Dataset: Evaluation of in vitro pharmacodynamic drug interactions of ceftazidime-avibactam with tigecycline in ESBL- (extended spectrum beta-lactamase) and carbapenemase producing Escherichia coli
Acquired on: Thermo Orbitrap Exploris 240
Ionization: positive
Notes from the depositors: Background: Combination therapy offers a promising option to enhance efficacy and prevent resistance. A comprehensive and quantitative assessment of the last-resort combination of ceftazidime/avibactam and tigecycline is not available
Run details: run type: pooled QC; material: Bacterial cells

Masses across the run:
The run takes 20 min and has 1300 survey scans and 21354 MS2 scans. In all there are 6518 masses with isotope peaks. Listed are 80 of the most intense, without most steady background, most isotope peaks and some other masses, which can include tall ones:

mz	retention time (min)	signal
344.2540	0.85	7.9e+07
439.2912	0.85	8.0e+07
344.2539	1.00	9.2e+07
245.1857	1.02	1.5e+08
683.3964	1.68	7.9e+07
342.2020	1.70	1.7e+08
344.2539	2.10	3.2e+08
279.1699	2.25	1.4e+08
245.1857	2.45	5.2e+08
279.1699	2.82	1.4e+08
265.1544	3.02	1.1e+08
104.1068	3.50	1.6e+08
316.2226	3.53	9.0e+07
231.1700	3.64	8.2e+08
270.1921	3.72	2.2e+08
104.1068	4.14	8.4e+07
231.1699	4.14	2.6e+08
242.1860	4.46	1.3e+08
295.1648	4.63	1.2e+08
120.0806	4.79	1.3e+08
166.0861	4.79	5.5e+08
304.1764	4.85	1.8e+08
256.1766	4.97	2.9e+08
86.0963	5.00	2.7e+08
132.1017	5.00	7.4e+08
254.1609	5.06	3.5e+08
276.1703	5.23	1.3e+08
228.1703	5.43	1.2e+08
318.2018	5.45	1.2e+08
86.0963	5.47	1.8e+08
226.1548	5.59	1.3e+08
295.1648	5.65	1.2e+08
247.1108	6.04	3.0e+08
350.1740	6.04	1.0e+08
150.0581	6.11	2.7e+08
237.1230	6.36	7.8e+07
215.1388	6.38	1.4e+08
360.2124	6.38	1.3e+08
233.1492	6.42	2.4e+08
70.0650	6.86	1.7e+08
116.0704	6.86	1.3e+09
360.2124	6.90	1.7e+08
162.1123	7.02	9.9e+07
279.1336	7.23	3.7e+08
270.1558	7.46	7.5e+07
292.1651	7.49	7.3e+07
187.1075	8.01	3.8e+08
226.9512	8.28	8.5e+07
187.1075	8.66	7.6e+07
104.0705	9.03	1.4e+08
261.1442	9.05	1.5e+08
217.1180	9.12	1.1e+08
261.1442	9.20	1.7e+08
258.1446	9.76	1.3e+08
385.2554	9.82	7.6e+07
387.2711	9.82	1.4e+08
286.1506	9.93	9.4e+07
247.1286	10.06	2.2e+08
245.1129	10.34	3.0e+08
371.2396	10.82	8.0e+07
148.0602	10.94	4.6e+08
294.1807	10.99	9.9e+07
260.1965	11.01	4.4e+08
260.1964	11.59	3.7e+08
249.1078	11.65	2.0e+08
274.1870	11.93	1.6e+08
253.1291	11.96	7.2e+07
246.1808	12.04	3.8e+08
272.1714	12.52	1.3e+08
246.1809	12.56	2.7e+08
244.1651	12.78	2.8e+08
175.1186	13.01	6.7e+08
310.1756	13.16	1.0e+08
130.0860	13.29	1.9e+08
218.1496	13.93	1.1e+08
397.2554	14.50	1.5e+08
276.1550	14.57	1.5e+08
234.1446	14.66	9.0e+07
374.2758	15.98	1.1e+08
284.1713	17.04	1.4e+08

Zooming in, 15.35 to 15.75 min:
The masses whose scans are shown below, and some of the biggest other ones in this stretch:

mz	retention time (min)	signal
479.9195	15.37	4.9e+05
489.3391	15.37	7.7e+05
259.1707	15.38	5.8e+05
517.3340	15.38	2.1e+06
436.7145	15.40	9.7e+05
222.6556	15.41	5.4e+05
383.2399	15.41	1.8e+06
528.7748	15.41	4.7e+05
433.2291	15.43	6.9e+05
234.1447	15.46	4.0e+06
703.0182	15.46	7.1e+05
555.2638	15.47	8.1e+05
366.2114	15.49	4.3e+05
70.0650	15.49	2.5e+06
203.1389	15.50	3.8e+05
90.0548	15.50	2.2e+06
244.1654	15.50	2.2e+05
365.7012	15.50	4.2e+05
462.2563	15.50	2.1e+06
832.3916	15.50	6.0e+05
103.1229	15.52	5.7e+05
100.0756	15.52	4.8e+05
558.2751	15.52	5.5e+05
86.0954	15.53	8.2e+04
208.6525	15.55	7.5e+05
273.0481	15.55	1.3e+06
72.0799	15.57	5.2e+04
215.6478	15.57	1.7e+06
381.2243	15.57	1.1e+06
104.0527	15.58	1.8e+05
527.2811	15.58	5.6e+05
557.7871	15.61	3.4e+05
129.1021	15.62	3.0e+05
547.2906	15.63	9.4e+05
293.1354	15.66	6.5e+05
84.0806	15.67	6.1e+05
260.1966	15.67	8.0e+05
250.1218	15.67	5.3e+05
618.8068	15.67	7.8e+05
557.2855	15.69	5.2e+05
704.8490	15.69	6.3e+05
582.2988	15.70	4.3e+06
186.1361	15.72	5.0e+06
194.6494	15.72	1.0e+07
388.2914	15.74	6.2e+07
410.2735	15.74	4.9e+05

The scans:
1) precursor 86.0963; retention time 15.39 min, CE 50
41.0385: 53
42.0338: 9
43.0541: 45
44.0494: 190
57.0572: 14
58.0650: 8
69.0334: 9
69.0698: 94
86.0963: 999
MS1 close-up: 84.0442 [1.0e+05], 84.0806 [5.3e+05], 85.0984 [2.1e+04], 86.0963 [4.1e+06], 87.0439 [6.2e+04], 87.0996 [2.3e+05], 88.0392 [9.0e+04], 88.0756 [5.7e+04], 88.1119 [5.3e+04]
Composition C5H12N+; not identified further. May be an in-source fragment.
Peaks:
41.0385: C3H5+ (loss of C2H7N)
42.0338: C2H4N+ (loss of C3H8)
43.0541: C3H7+ (loss of C2H5N)
44.0494: C2H6N+ (loss of C3H6)
58.0650: C3H8N+ (loss of C2H4)
69.0698: C5H9+ (loss of NH3)
86.0963: C5H12N+ precursor

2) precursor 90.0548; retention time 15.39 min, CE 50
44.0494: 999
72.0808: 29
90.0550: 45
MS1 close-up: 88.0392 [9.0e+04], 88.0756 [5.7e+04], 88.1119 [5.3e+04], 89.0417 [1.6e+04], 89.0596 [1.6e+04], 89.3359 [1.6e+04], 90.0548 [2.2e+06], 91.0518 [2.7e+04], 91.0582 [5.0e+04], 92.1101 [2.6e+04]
[M+H]+ of C3H7NO2; best candidate, uncertain: Alanine, CC(N)C(=O)O. Likely class: Carboxylic acids and derivatives.
Ranked candidates for C3H7NO2 [M+H]+:
Alanine, CC(N)C(=O)O 51%
Sarcosine, CNCC(=O)O 13%
not listed 36%
Peaks:
44.0494: C2H6N+ (loss of CH2O2)
90.0550: C3H8NO2+ precursor

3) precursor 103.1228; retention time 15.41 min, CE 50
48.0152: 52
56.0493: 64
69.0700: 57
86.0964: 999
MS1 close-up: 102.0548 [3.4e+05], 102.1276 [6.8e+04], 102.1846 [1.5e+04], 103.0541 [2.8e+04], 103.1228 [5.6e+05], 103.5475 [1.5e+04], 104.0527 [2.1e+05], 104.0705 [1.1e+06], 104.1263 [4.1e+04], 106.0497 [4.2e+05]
Likely Cadaverine, NCCCCCN (C5H14N2, [M+H]+). Likely class: Organonitrogen compounds.
Ranked candidates for C5H14N2 [M+H]+:
Cadaverine, NCCCCCN 86%
not listed 14%
Peaks:
56.0493: C3H6N+
86.0964: C5H12N+ (loss of NH3)

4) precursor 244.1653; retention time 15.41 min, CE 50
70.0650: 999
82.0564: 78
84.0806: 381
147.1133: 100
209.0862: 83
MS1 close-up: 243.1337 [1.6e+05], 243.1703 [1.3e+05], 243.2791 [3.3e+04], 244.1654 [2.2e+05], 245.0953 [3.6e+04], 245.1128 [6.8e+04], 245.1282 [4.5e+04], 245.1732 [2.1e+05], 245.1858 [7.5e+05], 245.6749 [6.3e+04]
C11H22N3O3+; most likely C11H21N3O3 as [M+H]+. No structure assigned. Likely class: Carboxylic acids and derivatives.
Peaks:
70.0650: C4H8N+
84.0806: C5H10N+
147.1133: C6H15N2O2+ (loss of C5H7NO)

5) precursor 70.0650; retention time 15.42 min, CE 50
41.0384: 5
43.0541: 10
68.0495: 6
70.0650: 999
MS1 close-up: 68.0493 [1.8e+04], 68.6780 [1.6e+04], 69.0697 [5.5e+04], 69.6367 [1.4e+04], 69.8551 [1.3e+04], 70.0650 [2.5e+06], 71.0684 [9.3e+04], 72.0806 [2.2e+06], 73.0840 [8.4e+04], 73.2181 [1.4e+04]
Composition C4H8N+; not identified further.
Peaks:
41.0384: C3H5+ (loss of CH3N)
43.0541: C3H7+ (loss of HCN)
70.0650: C4H8N+ precursor

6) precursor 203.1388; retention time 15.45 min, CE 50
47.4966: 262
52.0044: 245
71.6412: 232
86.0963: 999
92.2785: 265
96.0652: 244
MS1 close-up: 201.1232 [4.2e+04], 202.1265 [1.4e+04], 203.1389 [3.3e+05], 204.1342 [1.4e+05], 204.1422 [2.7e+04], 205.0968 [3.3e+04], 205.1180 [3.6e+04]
C9H19N2O3+; most likely C9H18N2O3 as [M+H]+. No structure assigned.

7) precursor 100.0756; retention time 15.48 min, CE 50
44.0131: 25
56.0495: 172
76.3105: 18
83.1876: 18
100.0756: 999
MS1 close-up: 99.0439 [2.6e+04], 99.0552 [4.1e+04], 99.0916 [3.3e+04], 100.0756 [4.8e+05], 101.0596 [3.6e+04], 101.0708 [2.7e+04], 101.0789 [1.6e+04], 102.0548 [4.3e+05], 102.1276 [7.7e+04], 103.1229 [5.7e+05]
Composition C5H10NO+; not identified further.
Peaks:
44.0131: CH2NO+ (loss of C4H8)
56.0495: C3H6N+ (loss of C2H4O)
100.0756: C5H10NO+ precursor

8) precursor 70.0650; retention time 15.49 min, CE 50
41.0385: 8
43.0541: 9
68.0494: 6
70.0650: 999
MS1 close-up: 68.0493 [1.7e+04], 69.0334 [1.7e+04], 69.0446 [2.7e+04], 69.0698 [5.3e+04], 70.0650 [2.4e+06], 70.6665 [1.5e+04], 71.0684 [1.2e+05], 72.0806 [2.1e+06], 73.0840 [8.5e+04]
Composition C4H8N+; not identified further.
Peaks:
41.0385: C3H5+ (loss of CH3N)
43.0541: C3H7+ (loss of HCN)
70.0650: C4H8N+ precursor

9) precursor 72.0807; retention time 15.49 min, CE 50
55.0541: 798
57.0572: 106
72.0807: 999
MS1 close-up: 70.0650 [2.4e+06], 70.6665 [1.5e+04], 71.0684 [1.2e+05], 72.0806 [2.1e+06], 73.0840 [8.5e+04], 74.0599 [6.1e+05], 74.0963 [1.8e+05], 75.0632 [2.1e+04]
Composition C4H10N+; not identified further. May be an in-source fragment.
Peaks:
55.0541: C4H7+ (loss of NH3)
72.0807: C4H10N+ precursor

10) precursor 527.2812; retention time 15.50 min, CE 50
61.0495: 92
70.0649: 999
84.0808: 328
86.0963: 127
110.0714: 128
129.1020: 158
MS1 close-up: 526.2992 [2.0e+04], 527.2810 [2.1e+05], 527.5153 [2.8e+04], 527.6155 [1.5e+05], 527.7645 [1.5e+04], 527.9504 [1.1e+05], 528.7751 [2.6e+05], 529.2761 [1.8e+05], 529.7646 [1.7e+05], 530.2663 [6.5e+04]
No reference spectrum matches. Ranked ion formulas (unconfirmed): C23H39N6O8+, score 0.12. Small ions: 129.1020 C6H13N2O+, 110.0714 C5H8N3+, 86.0963 C5H12N+, 84.0808 C5H10N+, 70.0649 C4H8N+. Possible markers: 84.0808 (lysine or pipecolate immonium), 70.0649 (proline immonium).

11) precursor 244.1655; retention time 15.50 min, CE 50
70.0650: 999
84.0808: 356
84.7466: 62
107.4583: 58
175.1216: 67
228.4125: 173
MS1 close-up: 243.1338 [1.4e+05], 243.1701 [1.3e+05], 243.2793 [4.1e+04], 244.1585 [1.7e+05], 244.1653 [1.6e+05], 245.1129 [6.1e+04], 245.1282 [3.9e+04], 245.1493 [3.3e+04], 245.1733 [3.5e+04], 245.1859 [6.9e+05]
Ion formula probably C11H22N3O3+. Likely class: Carboxylic acids and derivatives. The spectrum may be mixed.
Ranked candidates for C11H21N3O3 [M+H]+:
prolyllysine, NCCCCC(NC(=O)C1CCCN1)C(=O)O 44%
not listed 56%
Peaks:
70.0650: C4H8N+
84.0808: C5H10N+

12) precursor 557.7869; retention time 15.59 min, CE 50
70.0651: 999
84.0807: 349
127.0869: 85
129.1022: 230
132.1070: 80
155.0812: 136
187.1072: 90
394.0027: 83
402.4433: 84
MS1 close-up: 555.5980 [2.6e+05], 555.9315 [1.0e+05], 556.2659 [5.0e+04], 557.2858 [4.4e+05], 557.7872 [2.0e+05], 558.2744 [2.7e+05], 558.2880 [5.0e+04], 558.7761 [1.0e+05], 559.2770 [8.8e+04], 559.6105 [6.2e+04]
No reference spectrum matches. No formula scored well. Small ions: 155.0812 C7H11N2O2+, 129.1022 C6H13N2O+, 127.0869 C6H11N2O+, 84.0807 C5H10N+, 70.0651 C4H8N+. Possible markers: 84.0807 (lysine or pipecolate immonium), 70.0651 (proline immonium). The spectrum may be mixed.

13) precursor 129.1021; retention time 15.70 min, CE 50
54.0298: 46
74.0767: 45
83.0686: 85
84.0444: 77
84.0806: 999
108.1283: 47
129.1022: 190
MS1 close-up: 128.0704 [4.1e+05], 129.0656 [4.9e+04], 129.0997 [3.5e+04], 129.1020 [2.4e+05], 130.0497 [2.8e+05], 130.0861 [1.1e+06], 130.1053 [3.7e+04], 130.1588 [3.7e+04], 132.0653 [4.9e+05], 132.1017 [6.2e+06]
Composition C6H13N2O+; not identified further. May be an in-source fragment.
Peaks:
84.0444: C4H6NO+ (loss of C2H7N)
84.0806: C5H10N+ (loss of CH3NO)
129.1022: C6H13N2O+ precursor

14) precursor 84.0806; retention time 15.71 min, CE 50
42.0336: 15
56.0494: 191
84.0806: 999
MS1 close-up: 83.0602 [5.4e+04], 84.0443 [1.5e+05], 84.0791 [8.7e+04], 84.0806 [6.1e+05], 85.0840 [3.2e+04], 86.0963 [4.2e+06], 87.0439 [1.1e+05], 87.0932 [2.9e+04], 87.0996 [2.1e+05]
Composition C5H10N+; not identified further. May be an in-source fragment.
Peaks:
42.0336: C2H4N+ (loss of C3H6)
56.0494: C3H6N+ (loss of C2H4)
84.0806: C5H10N+ precursor

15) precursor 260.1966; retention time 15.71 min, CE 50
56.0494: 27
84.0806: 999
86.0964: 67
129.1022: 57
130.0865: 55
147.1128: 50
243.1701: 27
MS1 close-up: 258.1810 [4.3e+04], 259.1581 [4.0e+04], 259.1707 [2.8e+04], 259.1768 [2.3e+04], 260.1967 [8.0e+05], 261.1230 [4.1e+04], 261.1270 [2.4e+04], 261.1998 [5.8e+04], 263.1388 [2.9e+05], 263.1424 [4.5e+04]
[M+H]+ of H-Lys-Leu-OH (C12H25N3O3); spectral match. CC(C)CC(NC(=O)C(N)CCCCN)C(=O)O A positional isomer or stereoisomer could give the same spectrum. Compound class: Organic acids and derivatives / Carboxylic acids and derivatives.
Peaks:
56.0494: C3H6N+
84.0806: C5H10N+
86.0964: C5H12N+
129.1022: C6H13N2O+
130.0865: C6H12NO2+
147.1128: C6H15N2O2+
243.1701: C12H23N2O3+ (loss of NH3)

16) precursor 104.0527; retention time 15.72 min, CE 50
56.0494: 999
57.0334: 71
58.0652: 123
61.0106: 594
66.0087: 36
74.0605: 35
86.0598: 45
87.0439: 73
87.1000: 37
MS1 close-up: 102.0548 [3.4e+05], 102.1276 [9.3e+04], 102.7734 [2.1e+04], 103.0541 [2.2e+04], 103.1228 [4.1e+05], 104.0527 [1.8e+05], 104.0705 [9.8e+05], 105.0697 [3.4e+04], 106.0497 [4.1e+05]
Composition C4H10NS+; not identified further. May be an in-source fragment.
Peaks:
56.0494: C3H6N+ (loss of CH4S)
58.0652: C3H8N+ (loss of CH2S)
61.0106: C2H5S+ (loss of C2H5N)

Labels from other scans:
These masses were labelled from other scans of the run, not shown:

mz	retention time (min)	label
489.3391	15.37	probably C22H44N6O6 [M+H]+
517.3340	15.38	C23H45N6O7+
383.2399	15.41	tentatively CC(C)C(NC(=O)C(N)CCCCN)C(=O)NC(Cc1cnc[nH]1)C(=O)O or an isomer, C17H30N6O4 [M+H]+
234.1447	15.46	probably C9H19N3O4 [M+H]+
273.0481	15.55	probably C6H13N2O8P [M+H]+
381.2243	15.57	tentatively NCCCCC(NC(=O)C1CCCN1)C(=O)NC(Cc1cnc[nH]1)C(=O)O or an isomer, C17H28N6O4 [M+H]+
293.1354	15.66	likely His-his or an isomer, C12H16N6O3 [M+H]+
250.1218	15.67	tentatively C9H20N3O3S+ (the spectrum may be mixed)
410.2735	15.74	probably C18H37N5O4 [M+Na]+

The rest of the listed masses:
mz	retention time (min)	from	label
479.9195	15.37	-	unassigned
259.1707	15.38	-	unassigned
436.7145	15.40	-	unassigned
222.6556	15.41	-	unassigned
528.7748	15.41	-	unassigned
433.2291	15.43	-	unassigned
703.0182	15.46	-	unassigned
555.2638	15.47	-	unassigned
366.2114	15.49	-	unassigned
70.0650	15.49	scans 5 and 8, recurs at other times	C4H8N+ (perhaps background, or a peak's tail)
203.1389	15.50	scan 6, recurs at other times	probably C9H18N2O3 [M+H]+ (perhaps background, or a peak's tail)
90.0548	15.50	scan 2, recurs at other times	tentatively Alanine, C3H7NO2 [M+H]+ (perhaps background, or a peak's tail)
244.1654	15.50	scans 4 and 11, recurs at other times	probably C11H21N3O3 [M+H]+ (perhaps background, or a peak's tail)
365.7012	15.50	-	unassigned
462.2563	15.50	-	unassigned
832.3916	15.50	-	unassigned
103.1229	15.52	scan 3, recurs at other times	likely Cadaverine, C5H14N2 [M+H]+ (perhaps background, or a peak's tail)
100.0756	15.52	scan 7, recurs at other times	C5H10NO+ (perhaps background, or a peak's tail)
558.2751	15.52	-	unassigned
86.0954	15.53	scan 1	C5H12N+
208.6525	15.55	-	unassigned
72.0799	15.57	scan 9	C4H10N+
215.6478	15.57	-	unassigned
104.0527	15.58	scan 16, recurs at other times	C4H10NS+ (perhaps background, or a peak's tail)
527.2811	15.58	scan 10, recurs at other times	unassigned (perhaps background, or a peak's tail)
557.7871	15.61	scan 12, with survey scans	probably an isotope peak of 557.2855
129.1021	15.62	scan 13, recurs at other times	C6H13N2O+ (perhaps background, or a peak's tail)
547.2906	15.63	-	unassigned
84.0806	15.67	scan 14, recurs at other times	C5H10N+ (perhaps background, or a peak's tail)
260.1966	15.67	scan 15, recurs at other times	putatively H-Lys-Leu-OH or an isomer, C12H25N3O3 [M+H]+ (perhaps background, or a peak's tail)
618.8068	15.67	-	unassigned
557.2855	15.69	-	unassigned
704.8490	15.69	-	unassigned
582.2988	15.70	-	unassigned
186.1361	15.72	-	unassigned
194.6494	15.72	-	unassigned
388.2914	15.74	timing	probably [M+H]+ of the molecule that gives 410.2735 (C18H37N5O4)

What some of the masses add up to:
- At 15.74 min, 2 masses probably come from one molecule, C18H37N5O4: 410.2735 [M+Na]+ and 388.2914 [M+H]+.